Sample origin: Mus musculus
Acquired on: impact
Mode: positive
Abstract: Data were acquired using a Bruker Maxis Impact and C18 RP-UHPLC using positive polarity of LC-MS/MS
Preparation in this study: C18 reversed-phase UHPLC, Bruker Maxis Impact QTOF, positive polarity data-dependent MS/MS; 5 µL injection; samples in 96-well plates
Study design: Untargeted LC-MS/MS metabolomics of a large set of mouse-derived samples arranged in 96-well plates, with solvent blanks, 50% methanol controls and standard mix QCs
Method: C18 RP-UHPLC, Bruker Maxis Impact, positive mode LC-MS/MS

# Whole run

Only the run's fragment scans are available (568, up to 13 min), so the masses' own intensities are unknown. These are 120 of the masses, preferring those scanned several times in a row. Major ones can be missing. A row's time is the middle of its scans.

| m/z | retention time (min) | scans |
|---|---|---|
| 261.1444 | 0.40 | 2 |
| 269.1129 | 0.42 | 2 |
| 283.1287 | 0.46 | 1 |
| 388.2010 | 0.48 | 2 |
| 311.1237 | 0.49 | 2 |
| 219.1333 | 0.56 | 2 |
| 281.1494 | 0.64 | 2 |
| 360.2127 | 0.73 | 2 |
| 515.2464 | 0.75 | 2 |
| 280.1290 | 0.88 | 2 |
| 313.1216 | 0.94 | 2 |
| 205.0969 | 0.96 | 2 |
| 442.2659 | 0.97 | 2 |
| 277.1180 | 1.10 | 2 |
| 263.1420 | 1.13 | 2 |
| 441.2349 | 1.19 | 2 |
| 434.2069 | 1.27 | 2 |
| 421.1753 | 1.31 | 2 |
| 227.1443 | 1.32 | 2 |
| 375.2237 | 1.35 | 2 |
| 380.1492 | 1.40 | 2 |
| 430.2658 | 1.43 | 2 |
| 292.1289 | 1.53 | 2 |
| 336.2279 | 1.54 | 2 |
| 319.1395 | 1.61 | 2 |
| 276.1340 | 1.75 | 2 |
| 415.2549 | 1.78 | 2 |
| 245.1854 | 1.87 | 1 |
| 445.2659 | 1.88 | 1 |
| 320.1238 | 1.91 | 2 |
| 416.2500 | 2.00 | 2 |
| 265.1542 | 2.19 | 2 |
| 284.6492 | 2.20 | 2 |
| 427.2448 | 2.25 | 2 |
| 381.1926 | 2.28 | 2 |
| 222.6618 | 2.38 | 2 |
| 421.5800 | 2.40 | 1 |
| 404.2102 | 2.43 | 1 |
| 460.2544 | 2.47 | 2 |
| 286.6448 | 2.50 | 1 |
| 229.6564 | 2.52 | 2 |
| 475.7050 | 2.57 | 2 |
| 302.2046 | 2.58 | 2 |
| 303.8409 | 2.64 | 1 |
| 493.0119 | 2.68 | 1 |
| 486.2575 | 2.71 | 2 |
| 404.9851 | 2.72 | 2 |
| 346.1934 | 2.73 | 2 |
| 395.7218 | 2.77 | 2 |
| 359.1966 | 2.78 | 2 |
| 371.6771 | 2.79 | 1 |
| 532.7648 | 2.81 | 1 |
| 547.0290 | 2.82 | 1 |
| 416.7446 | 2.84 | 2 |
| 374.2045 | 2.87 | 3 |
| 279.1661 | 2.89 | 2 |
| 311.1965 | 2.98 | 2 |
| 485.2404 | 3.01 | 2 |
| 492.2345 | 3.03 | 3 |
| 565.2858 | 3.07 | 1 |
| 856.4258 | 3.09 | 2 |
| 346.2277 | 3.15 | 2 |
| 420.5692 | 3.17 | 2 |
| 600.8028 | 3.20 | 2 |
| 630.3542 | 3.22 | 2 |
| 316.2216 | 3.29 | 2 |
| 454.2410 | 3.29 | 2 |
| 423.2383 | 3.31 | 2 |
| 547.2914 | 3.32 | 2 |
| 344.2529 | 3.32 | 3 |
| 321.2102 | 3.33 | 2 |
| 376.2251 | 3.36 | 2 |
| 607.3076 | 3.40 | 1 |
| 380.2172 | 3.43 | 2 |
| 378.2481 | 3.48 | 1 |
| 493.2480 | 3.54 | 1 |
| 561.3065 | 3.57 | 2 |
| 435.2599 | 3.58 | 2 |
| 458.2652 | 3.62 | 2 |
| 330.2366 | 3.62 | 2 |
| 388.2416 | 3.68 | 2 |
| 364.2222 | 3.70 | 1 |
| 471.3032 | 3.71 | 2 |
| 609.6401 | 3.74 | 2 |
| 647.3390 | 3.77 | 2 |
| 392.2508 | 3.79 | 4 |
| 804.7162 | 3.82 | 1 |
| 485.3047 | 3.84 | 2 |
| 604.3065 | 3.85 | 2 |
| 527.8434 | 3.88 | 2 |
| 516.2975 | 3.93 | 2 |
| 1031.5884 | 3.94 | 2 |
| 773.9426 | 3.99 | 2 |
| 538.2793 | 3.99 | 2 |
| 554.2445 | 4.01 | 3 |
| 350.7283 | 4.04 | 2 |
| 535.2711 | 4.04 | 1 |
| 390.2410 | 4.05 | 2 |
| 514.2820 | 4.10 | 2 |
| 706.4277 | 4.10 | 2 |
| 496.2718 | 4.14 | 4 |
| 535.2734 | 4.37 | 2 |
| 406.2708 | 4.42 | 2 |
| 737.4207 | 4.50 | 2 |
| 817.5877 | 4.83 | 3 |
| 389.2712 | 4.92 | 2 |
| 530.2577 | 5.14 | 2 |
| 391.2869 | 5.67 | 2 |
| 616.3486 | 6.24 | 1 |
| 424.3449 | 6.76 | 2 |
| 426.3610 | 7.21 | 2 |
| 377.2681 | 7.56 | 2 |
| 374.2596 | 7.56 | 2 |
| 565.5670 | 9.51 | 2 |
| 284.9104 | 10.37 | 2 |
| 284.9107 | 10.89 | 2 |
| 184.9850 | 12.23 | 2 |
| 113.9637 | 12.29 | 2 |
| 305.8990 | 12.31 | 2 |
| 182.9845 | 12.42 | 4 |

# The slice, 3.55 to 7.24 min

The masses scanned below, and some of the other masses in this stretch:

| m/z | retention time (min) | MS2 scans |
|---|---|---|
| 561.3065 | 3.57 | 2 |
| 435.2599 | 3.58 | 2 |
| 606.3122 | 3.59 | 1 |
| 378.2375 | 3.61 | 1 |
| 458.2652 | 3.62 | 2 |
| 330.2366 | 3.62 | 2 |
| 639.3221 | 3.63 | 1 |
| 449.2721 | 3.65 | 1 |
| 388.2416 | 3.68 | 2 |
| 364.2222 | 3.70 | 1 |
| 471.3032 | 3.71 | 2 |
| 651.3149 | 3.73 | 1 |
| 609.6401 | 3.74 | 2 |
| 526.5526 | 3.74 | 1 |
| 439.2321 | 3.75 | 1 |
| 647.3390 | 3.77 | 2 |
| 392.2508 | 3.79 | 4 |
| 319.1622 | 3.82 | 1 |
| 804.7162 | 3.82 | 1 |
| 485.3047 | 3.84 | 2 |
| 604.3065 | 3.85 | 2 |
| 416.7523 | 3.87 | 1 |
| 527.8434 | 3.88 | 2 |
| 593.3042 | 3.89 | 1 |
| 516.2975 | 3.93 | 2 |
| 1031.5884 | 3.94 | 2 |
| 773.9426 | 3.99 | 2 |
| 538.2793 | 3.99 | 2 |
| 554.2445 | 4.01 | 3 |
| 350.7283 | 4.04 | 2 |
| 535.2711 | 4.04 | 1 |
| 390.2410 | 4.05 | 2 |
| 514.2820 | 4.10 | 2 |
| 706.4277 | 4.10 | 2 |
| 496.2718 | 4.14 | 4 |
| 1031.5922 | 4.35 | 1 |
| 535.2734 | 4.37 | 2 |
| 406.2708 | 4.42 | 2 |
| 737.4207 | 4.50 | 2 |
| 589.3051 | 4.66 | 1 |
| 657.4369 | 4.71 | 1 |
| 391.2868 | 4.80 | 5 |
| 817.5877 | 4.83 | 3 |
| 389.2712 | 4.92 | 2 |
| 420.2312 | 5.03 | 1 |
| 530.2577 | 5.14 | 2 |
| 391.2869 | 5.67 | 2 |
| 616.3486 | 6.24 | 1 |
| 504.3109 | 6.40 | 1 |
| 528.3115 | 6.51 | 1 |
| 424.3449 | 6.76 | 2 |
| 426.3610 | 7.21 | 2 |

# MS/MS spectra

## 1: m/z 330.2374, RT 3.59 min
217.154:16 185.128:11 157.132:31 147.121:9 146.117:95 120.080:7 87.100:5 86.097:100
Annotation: C16H32N3O4+; most likely C16H31N3O4 as [M+H]+. No structure assigned. A better scan would help confirm this.
Assigned peaks: 217.154 = C10H21N2O3+ | 185.128 = C9H17N2O2+ | 157.132 = C8H17N2O+ | 146.117 = C7H16NO2+ | 86.097 = C5H12N+

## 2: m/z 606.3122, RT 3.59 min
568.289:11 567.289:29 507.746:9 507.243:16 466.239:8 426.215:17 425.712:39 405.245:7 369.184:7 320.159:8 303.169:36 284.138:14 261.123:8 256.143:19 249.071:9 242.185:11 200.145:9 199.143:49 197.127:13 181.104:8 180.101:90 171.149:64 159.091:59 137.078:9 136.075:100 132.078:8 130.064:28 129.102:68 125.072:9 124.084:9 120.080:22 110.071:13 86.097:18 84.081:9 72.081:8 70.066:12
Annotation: Ion formula probably C27H45N5NaO9+. This ion alone may not settle the call.
Assigned peaks: 171.149 = C9H19N2O+ | 125.072 = C6H9N2O+ | 86.097 = C5H12N+ | 84.081 = C5H10N+ | 72.081 = C4H10N+ | 70.066 = C4H8N+

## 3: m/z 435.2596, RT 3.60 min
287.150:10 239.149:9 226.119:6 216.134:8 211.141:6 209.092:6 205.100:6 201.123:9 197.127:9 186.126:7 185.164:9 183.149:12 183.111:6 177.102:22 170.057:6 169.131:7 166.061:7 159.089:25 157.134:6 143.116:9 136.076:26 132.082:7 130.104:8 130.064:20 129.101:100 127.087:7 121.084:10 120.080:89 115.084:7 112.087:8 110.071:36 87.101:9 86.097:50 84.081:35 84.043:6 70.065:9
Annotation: Ion formula probably C22H35N4O5+. A better scan would help confirm this.
Assigned peaks: 287.150 = C15H19N4O2+ | 239.149 = C11H19N4O2+ | 226.119 = C10H16N3O3+ | 216.134 = C9H18N3O3+ | 211.141 = C6H19N4O4+ | 209.092 = C10H13N2O3+ | 201.123 = C9H17N2O3+ | 185.164 = C10H21N2O+ | 183.149 = C10H19N2O+ | 177.102 = C10H13N2O+ | 170.057 = C6H8N3O3+ | 166.061 = C7H8N3O2+ | 157.134 = C8H17N2O+ | 136.076 = C8H10NO+ | 132.082 = C9H10N+ | 130.064 = C9H8N+ | 127.087 = C6H11N2O+ | 112.087 = C5H10N3+ | 110.071 = C5H8N3+ | 86.097 = C5H12N+ | 84.081 = C5H10N+ | 70.065 = C4H8N+

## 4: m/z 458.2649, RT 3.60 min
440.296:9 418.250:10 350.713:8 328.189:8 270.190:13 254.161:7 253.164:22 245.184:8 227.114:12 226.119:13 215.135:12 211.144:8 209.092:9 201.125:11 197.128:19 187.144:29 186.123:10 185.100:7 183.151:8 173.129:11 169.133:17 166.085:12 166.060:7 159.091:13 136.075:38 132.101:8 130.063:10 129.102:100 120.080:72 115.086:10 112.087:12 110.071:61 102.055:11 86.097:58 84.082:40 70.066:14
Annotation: Ion formula probably C25H36N3O5+. This ion alone may not settle the call.
Assigned peaks: 245.184 = C12H25N2O3+ | 226.119 = C10H16N3O3+ | 211.144 = C11H19N2O2+ | 209.092 = C10H13N2O3+ | 201.125 = C9H17N2O3+ | 197.128 = C10H17N2O2+ | 187.144 = C9H19N2O2+ | 186.123 = C8H16N3O2+ | 183.151 = C10H19N2O+ | 173.129 = C8H17N2O2+ | 169.133 = C9H17N2O+ | 166.085 = C9H12NO2+ | 166.060 = C7H8N3O2+ | 159.091 = C10H11N2+ | 136.075 = C8H10NO+ | 132.101 = C6H14NO2+ | 115.086 = C5H11N2O+ | 112.087 = C5H10N3+ | 110.071 = C5H8N3+ | 102.055 = C4H8NO2+ | 86.097 = C5H12N+ | 84.082 = C5H10N+ | 70.066 = C4H8N+

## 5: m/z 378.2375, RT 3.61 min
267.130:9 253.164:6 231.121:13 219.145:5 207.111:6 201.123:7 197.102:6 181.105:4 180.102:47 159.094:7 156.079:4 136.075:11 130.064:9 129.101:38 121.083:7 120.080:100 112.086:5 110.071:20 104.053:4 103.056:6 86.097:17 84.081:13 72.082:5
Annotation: C20H32N3O4+; most likely C20H31N3O4 as [M+H]+. No structure assigned. A better scan would help confirm this.
Candidates for C20H31N3O4 [M+H]+, with the chance of each: 4% Phe-Val-Ile, CCC(C)C(NC(=O)C(NC(=O)C(N)Cc1ccccc1)C(C)C)C(=O)O | 4% Phe-Leu-Val, CC(C)CC(NC(=O)C(N)Cc1ccccc1)C(=O)NC(C(=O)O)C(C)C | 3% Phe-Ile-Val, CCC(C)C(NC(=O)C(N)Cc1ccccc1)C(=O)NC(C(=O)O)C(C)C | 89% not listed
Assigned peaks: 207.111 = C11H15N2O2+ | 201.123 = C9H17N2O3+ | 180.102 = C10H14NO2+ | 159.094 = C10H11N2+ | 156.079 = C11H10N+ | 136.075 = C8H10NO+ | 130.064 = C9H8N+ | 112.086 = C5H10N3+ | 110.071 = C5H8N3+ | 103.056 = C8H7+ | 86.097 = C5H12N+ | 84.081 = C5H10N+ | 72.082 = C4H10N+

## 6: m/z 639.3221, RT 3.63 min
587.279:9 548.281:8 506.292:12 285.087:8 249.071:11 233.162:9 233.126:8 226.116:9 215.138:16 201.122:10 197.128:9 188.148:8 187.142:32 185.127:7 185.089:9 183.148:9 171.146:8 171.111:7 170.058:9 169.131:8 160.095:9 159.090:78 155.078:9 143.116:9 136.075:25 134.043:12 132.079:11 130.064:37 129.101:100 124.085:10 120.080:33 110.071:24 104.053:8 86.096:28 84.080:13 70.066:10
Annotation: Ion formula probably C29H47N6O8S+. A better scan would help confirm this.
Assigned peaks: 233.162 = C9H21N4O3+ | 233.126 = C8H17N4O4+ | 226.116 = C5H16N5O5+ | 197.128 = C10H17N2O2+ | 132.079 = C9H10N+ | 130.064 = C9H8N+ | 110.071 = C5H8N3+ | 104.053 = C4H10NS+ | 86.096 = C5H12N+ | 84.080 = C5H10N+ | 70.066 = C4H8N+

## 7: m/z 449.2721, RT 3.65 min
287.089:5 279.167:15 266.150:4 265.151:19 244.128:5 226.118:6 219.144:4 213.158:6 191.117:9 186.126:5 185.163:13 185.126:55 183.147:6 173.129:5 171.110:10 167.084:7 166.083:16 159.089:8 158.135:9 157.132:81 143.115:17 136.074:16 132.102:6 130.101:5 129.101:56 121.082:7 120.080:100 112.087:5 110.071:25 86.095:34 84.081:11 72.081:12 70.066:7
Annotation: C23H37N4O5+; most likely C23H36N4O5 as [M+H]+. No structure assigned. Likely class: Polypeptides. A better scan would help confirm this.
Assigned peaks: 279.167 = C10H23N4O5+ | 266.150 = C13H20N3O3+ | 265.151 = C9H21N4O5+ | 244.128 = C10H18N3O4+ | 226.118 = C10H16N3O3+ | 219.144 = C8H19N4O3+ | 213.158 = C11H21N2O2+ | 191.117 = C11H15N2O+ | 185.163 = C10H21N2O+ | 173.129 = C8H17N2O2+ | 166.083 = C4H12N3O4+ | 159.089 = C5H11N4O2+ | 132.102 = C6H14NO2+ | 112.087 = C5H10N3+ | 110.071 = C5H8N3+ | 86.095 = C5H12N+ | 84.081 = C5H10N+ | 72.081 = C4H10N+ | 70.066 = C4H8N+

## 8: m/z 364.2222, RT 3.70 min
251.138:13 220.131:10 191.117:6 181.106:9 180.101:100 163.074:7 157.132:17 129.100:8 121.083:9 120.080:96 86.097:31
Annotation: Ion formula probably C19H30N3O4+. A better scan would help confirm this.
Candidates for C19H29N3O4 [M+H]+, with the chance of each: 9% COC(=O)C(Cc1ccccc1)NC(=O)C(C)NC(=O)C(N)CC(C)C (in silico) | 3% COC(=O)C(Cc1ccccc1)NC(=O)C(CC(C)C)NC(=O)C(C)N (in silico) | 88% not listed
Assigned peaks: 251.138 = C13H19N2O3+ | 191.117 = C11H15N2O+ | 180.101 = C10H14NO2+ | 157.132 = C8H17N2O+ | 86.097 = C5H12N+

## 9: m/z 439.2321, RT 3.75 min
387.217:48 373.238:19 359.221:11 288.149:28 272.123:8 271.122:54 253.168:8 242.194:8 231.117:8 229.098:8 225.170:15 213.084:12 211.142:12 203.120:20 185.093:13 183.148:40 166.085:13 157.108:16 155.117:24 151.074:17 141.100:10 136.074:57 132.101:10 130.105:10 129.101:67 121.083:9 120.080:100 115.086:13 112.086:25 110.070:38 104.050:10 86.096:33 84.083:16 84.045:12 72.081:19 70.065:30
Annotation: Tentatively CCC(C)C(NC(=O)C(NC(=O)C(N)Cc1c[nH]c2ccccc12)C(C)C)C(=O)O or a related isomer (C22H32N4O4, [M+Na]+). This ion alone may not settle the call.
Assigned peaks: 213.084 = C7H14N2NaO4+ | 203.120 = C12H15N2O+ | 157.108 = C6H13N4O+ | 151.074 = C7H12NaO2+ | 141.100 = C5H14N2NaO+ | 132.101 = C6H14NO2+ | 115.086 = C5H11N2O+ | 104.050 = C7H6N+ | 86.096 = C5H12N+ | 84.045 = C4H6NO+ | 72.081 = C4H10N+ | 70.065 = C4H8N+

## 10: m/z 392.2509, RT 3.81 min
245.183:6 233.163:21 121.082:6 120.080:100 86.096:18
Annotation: Tentatively Phe-Leu-Ile, CCC(C)C(NC(=O)C(CC(C)C)NC(=O)C(N)Cc1ccccc1)C(=O)O or a related isomer (C21H33N3O4, [M+H]+). Likely class: Polypeptides.
Assigned peaks: 86.096 = C5H12N+

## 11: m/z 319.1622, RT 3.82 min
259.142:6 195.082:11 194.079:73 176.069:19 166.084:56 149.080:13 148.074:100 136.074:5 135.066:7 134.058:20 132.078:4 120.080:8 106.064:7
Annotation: C17H23N2O4+; most likely C17H22N2O4 as [M+H]+. No structure assigned.

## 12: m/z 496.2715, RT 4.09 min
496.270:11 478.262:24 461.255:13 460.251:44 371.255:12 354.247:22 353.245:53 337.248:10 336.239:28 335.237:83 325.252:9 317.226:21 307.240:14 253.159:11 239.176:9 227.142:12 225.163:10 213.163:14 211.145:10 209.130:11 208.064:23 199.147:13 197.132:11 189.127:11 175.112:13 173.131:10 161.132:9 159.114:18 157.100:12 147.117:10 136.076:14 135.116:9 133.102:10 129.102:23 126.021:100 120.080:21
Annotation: C26H42NO6S+; most likely C26H41NO6S as [M+H]+. No structure assigned. Likely class: Steroids and steroid derivatives.
Candidates for C26H41NO6S [M+H]+, with the chance of each: 10% CC(CCC(=O)NCCS(=O)(=O)O)C1CCC2C3CCC4CC(=O)CCC4(C)C3=CC(O)C12C (in silico) | 4% CC(CCC(=O)NCCS(=O)(=O)O)C1CCC2C3C(=O)C=C4CC(O)CCC4(C)C3CCC12C (in silico) | 4% CC(CCC(=O)NCCS(=O)(=O)O)C1CCC2C3=C(C(=O)CC21C)C1(C)CCC(O)CC1CC3 (in silico) | 82% not listed
Assigned peaks: 496.270 = C26H42NO6S+ (precursor) | 478.262 = C26H40NO5S+ | 460.251 = C26H38NO4S+ | 371.255 = C24H35O3+ | 353.245 = C24H33O2+ | 335.237 = C24H31O+ | 325.252 = C23H33O+ | 317.226 = C24H29+ | 307.240 = C23H31+ | 253.159 = C18H21O+ | 227.142 = C16H19O+ | 225.163 = C17H21+ | 213.163 = C16H21+ | 209.130 = C16H17+ | 208.064 = C7H14NO4S+ | 199.147 = C15H19+ | 197.132 = C15H17+ | 189.127 = C13H17O+ | 175.112 = C12H15O+ | 173.131 = C13H17+ | 161.132 = C12H17+ | 157.100 = C12H13+ | 147.117 = C11H15+ | 136.076 = C8H10NO+ | 135.116 = C10H15+ | 133.102 = C10H13+ | 126.021 = C2H8NO3S+

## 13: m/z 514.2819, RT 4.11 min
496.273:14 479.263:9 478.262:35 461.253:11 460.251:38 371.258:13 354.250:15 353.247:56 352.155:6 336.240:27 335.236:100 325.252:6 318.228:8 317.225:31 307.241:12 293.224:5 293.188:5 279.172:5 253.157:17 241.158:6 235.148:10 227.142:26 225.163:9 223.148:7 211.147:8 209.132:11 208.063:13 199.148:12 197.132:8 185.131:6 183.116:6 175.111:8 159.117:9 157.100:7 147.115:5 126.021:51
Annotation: Likely 7-oxo-taurodeoxycholate, CC(CCC(=O)NCCS(=O)(=O)O)C1CCC2C3C(=O)CC4CC(O)CCC4(C)C3CC(O)C12C (C26H43NO7S, [M+H]+). Likely class: Steroids and steroid derivatives.
Candidates for C26H43NO7S [M+H]+, with the chance of each: 70% 7-oxo-taurodeoxycholate, CC(CCC(=O)NCCS(=O)(=O)O)C1CCC2C3C(=O)CC4CC(O)CCC4(C)C3CC(O)C12C | 30% not listed
Assigned peaks: 496.273 = C26H42NO6S+ | 478.262 = C26H40NO5S+ | 460.251 = C26H38NO4S+ | 353.247 = C24H33O2+ | 335.236 = C24H31O+ | 325.252 = C23H33O+ | 317.225 = C24H29+ | 307.241 = C23H31+ | 279.172 = C20H23O+ | 253.157 = C18H21O+ | 241.158 = C17H21O+ | 235.148 = C18H19+ | 227.142 = C16H19O+ | 225.163 = C17H21+ | 223.148 = C17H19+ | 211.147 = C16H19+ | 209.132 = C16H17+ | 199.148 = C15H19+ | 197.132 = C15H17+ | 185.131 = C14H17+ | 183.116 = C14H15+ | 175.111 = C12H15O+ | 159.117 = C12H15+ | 147.115 = C11H15+ | 126.021 = C2H8NO3S+

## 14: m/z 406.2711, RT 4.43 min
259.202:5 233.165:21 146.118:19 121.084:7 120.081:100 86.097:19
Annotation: C22H36N3O4+; most likely C22H35N3O4 as [M+H]+. No structure assigned. Likely class: Polypeptides. A better scan would help confirm this.
Assigned peaks: 259.202 = C13H27N2O3+ | 233.165 = C14H21N2O+ | 146.118 = C7H16NO2+ | 86.097 = C5H12N+

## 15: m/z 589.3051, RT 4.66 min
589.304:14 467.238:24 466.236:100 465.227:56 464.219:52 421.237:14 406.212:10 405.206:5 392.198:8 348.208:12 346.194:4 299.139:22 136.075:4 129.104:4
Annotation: C33H41N4O6+; most likely C33H40N4O6 as [M+H]+. No structure assigned. Likely class: Tetrapyrroles and derivatives.
Candidates for C33H40N4O6 [M+H]+, with the chance of each: 13% CC=C1C(=CC2=NC(=Cc3[nH]c(CC4NC(=O)C(CC)=C4C)c(C)c3CCC(=O)O)C(CCC(=O)O)=C2C)NC(=O)C1C (in silico) | 87% not listed
Assigned peaks: 589.304 = C33H41N4O6+ (precursor) | 465.227 = C28H33O6+ | 406.212 = C24H28N3O3+ | 348.208 = C22H26N3O+ | 346.194 = C22H24N3O+ | 136.075 = C8H10NO+

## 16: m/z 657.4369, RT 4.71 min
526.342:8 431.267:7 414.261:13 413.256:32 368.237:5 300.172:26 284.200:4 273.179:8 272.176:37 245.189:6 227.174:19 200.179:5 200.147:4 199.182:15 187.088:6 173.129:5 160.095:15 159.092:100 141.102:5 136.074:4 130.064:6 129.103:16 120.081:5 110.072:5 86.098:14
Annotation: C35H57N6O6+; most likely C35H56N6O6 as [M+H]+. No structure assigned. A better scan would help confirm this.
Assigned peaks: 431.267 = C23H35N4O4+ | 368.237 = C22H30N3O2+ | 272.176 = C16H22N3O+ | 227.174 = C12H23N2O2+ | 199.182 = C11H23N2O+ | 187.088 = C11H11N2O+ | 173.129 = C8H17N2O2+ | 159.092 = C10H11N2+ | 141.102 = C7H13N2O+ | 130.064 = C9H8N+ | 110.072 = C5H8N3+ | 86.098 = C5H12N+

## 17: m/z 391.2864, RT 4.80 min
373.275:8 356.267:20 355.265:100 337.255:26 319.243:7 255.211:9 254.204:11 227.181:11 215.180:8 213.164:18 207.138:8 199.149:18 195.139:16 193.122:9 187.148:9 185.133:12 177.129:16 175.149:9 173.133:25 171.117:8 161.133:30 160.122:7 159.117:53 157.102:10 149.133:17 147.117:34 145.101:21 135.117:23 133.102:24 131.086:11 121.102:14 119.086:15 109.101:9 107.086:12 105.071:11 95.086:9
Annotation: Ion formula probably C24H39O4+. A better scan would help confirm this.
Candidates for C24H38O4 [M+H]+, with the chance of each: 10% CC(CCC(=O)O)C1CCC2C3CC(=O)C4CC(O)CCC4(C)C3CCC12C | 4% 3beta,7beta-Dihydroxychol-5-en-24-oic Acid, CC(CCC(=O)O)C1CCC2C3C(O)C=C4CC(O)CCC4(C)C3CCC12C | 86% not listed
Assigned peaks: 373.275 = C24H37O3+ | 355.265 = C24H35O2+ | 337.255 = C24H33O+ | 319.243 = C24H31+ | 255.211 = C19H27+ | 227.181 = C17H23+ | 215.180 = C16H23+ | 213.164 = C16H21+ | 207.138 = C13H19O2+ | 199.149 = C15H19+ | 195.139 = C12H19O2+ | 193.122 = C12H17O2+ | 187.148 = C14H19+ | 185.133 = C14H17+ | 177.129 = C12H17O+ | 175.149 = C13H19+ | 173.133 = C13H17+ | 171.117 = C13H15+ | 161.133 = C12H17+ | 159.117 = C12H15+ | 157.102 = C12H13+ | 149.133 = C11H17+ | 147.117 = C11H15+ | 145.101 = C11H13+ | 135.117 = C10H15+ | 133.102 = C10H13+ | 131.086 = C10H11+ | 121.102 = C9H13+ | 119.086 = C9H11+ | 109.101 = C8H13+ | 107.086 = C8H11+ | 105.071 = C8H9+ | 95.086 = C7H11+

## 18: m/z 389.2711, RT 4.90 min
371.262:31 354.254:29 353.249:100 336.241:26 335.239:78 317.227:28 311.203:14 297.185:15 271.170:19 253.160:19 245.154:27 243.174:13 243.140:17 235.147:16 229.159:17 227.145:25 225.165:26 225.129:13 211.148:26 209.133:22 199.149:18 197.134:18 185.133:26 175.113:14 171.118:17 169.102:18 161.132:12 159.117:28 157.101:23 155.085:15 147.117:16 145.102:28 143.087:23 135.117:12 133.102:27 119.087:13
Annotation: Tentatively 7-Ketodeoxycholic acid, CC(CCC(=O)O)C1CCC2C3C(=O)CC4CC(O)CCC4(C)C3CC(O)C12C (C24H38O5, [M+H-H2O]+). Likely class: Steroids and steroid derivatives.
Candidates, with the chance of each: 68% 7-Ketodeoxycholic acid, CC(CCC(=O)O)C1CCC2C3C(=O)CC4CC(O)CCC4(C)C3CC(O)C12C as [M+H-H2O]+ | 4% CC(CCC(=O)O)C1CCC2C3=CCC4CC(O)CCC4(C)C3=CC(O)C21C as [M+H]+ | 28% not listed
Assigned peaks: 371.262 = C24H35O3+ | 353.249 = C24H33O2+ | 335.239 = C24H31O+ | 317.227 = C24H29+ | 311.203 = C21H27O2+ | 271.170 = C18H23O2+ | 245.154 = C16H21O2+ | 243.174 = C17H23O+ | 243.140 = C16H19O2+ | 229.159 = C16H21O+ | 227.145 = C16H19O+ | 225.165 = C17H21+ | 211.148 = C16H19+ | 209.133 = C16H17+ | 199.149 = C15H19+ | 197.134 = C15H17+ | 185.133 = C14H17+ | 175.113 = C12H15O+ | 171.118 = C13H15+ | 169.102 = C13H13+ | 161.132 = C12H17+ | 159.117 = C12H15+ | 157.101 = C12H13+ | 155.085 = C12H11+ | 147.117 = C11H15+ | 145.102 = C11H13+ | 143.087 = C11H11+ | 135.117 = C10H15+ | 133.102 = C10H13+ | 119.087 = C9H11+

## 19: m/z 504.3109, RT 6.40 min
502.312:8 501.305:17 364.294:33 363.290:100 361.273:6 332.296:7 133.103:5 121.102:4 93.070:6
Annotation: Ion formula probably C25H47NO7P+. A better scan would help confirm this.
Assigned peaks: 363.290 = C23H39O3+ | 361.273 = C23H37O3+ | 332.296 = C22H38NO+ | 133.103 = C10H13+ | 121.102 = C9H13+ | 93.070 = C7H9+

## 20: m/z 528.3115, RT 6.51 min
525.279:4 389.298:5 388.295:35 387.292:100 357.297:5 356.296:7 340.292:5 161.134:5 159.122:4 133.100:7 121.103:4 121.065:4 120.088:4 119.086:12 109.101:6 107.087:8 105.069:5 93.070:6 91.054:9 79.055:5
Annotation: A weak lead: LPE 22:5, C27H46NO7P, [M+H]+.
Assigned peaks: 387.292 = C25H39O3+ | 357.297 = C21H41O4+ | 356.296 = C24H38NO+ | 161.134 = C12H17+ | 133.100 = C10H13+ | 121.103 = C9H13+ | 121.065 = C8H9O+ | 119.086 = C9H11+ | 109.101 = C8H13+ | 107.087 = C8H11+ | 105.069 = C8H9+ | 93.070 = C7H9+ | 91.054 = C7H7+ | 79.055 = C6H7+

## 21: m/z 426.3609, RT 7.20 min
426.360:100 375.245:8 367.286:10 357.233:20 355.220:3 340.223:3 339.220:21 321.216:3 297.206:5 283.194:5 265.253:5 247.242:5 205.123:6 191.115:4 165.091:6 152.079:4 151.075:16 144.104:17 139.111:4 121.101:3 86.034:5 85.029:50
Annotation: Ion formula probably C25H48NO4+. Likely class: Fatty Acyls.
Assigned peaks: 426.360 = C25H48NO4+ (precursor) | 367.286 = C22H39O4+ | 297.206 = C17H29O4+ | 265.253 = C18H33O+ | 247.242 = C18H31+ | 205.123 = C13H17O2+ | 165.091 = C10H13O2+ | 151.075 = C9H11O2+ | 139.111 = C9H15O+ | 121.101 = C9H13+ | 85.029 = C4H5O2+

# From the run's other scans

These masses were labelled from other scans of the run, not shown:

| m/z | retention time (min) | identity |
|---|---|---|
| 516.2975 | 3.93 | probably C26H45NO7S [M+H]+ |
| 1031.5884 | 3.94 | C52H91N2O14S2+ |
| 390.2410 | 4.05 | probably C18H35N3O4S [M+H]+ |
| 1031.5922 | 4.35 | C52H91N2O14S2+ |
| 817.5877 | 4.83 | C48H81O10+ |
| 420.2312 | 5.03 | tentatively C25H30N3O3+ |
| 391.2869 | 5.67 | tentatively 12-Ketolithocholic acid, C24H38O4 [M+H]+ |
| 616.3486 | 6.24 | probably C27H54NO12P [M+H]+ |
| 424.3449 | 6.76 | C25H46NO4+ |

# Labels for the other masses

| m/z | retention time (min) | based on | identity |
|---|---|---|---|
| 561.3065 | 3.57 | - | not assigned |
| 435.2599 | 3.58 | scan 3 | tentatively C22H35N4O5+ |
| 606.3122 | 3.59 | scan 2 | tentatively C27H45N5NaO9+ |
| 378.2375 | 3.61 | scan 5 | probably C20H31N3O4 [M+H]+ |
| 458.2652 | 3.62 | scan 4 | tentatively C25H36N3O5+ |
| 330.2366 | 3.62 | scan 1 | probably C16H31N3O4 [M+H]+ |
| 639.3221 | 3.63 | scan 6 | tentatively C29H47N6O8S+ |
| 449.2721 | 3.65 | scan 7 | probably C23H36N4O5 [M+H]+ |
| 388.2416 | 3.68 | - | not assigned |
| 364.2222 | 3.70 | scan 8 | tentatively C19H30N3O4+ |
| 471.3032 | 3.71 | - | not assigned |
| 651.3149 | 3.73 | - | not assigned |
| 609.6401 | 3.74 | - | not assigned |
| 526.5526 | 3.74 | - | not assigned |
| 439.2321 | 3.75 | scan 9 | tentatively CCC(C)C(NC(=O)C(NC(=O)C(N)Cc1c[nH]c2ccccc12)C(C)C)C(=O)O or an isomer, C22H32N4O4 [M+Na]+ |
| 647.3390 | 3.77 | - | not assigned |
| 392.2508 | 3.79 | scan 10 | tentatively Phe-Leu-Ile or an isomer, C21H33N3O4 [M+H]+ |
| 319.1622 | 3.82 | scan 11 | probably C17H22N2O4 [M+H]+ |
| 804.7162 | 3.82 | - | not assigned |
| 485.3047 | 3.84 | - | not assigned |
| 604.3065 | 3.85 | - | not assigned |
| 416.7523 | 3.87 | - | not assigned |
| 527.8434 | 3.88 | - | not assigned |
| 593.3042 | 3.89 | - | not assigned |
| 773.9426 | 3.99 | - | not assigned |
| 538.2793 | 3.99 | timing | probably [M+Na]+ of the molecule that gives 516.2975 (C26H45NO7S) |
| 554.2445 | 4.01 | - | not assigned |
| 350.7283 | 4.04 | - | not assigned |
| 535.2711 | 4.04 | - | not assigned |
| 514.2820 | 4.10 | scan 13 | likely 7-oxo-taurodeoxycholate, C26H43NO7S [M+H]+ |
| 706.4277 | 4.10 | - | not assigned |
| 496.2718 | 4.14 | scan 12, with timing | probably [M+H-H2O]+ of the molecule that gives 514.2820 (likely 7-oxo-taurodeoxycholate) |
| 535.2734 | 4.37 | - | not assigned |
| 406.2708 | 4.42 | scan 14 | probably C22H35N3O4 [M+H]+ |
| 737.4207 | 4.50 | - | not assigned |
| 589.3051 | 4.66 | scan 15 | probably C33H40N4O6 [M+H]+ |
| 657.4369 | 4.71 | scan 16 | probably C35H56N6O6 [M+H]+ |
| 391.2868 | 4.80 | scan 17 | tentatively C24H39O4+ |
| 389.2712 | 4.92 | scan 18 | tentatively 7-Ketodeoxycholic acid, C24H38O5 [M+H-H2O]+ |
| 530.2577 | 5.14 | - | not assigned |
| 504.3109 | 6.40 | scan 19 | tentatively C25H47NO7P+ |
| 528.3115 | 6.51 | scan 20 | tentatively LPE 22:5, C27H46NO7P [M+H]+ |
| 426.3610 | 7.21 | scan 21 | tentatively C25H48NO4+ |

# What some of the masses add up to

- At 3.93 min, 2 masses probably come from one molecule, C26H45NO7S: 516.2975 [M+H]+ and 538.2793 [M+Na]+.
- At 4.10 min, 2 masses probably come from one molecule, likely 7-oxo-taurodeoxycholate (C26H43NO7S): 514.2820 [M+H]+ and 496.2718 [M+H-H2O]+.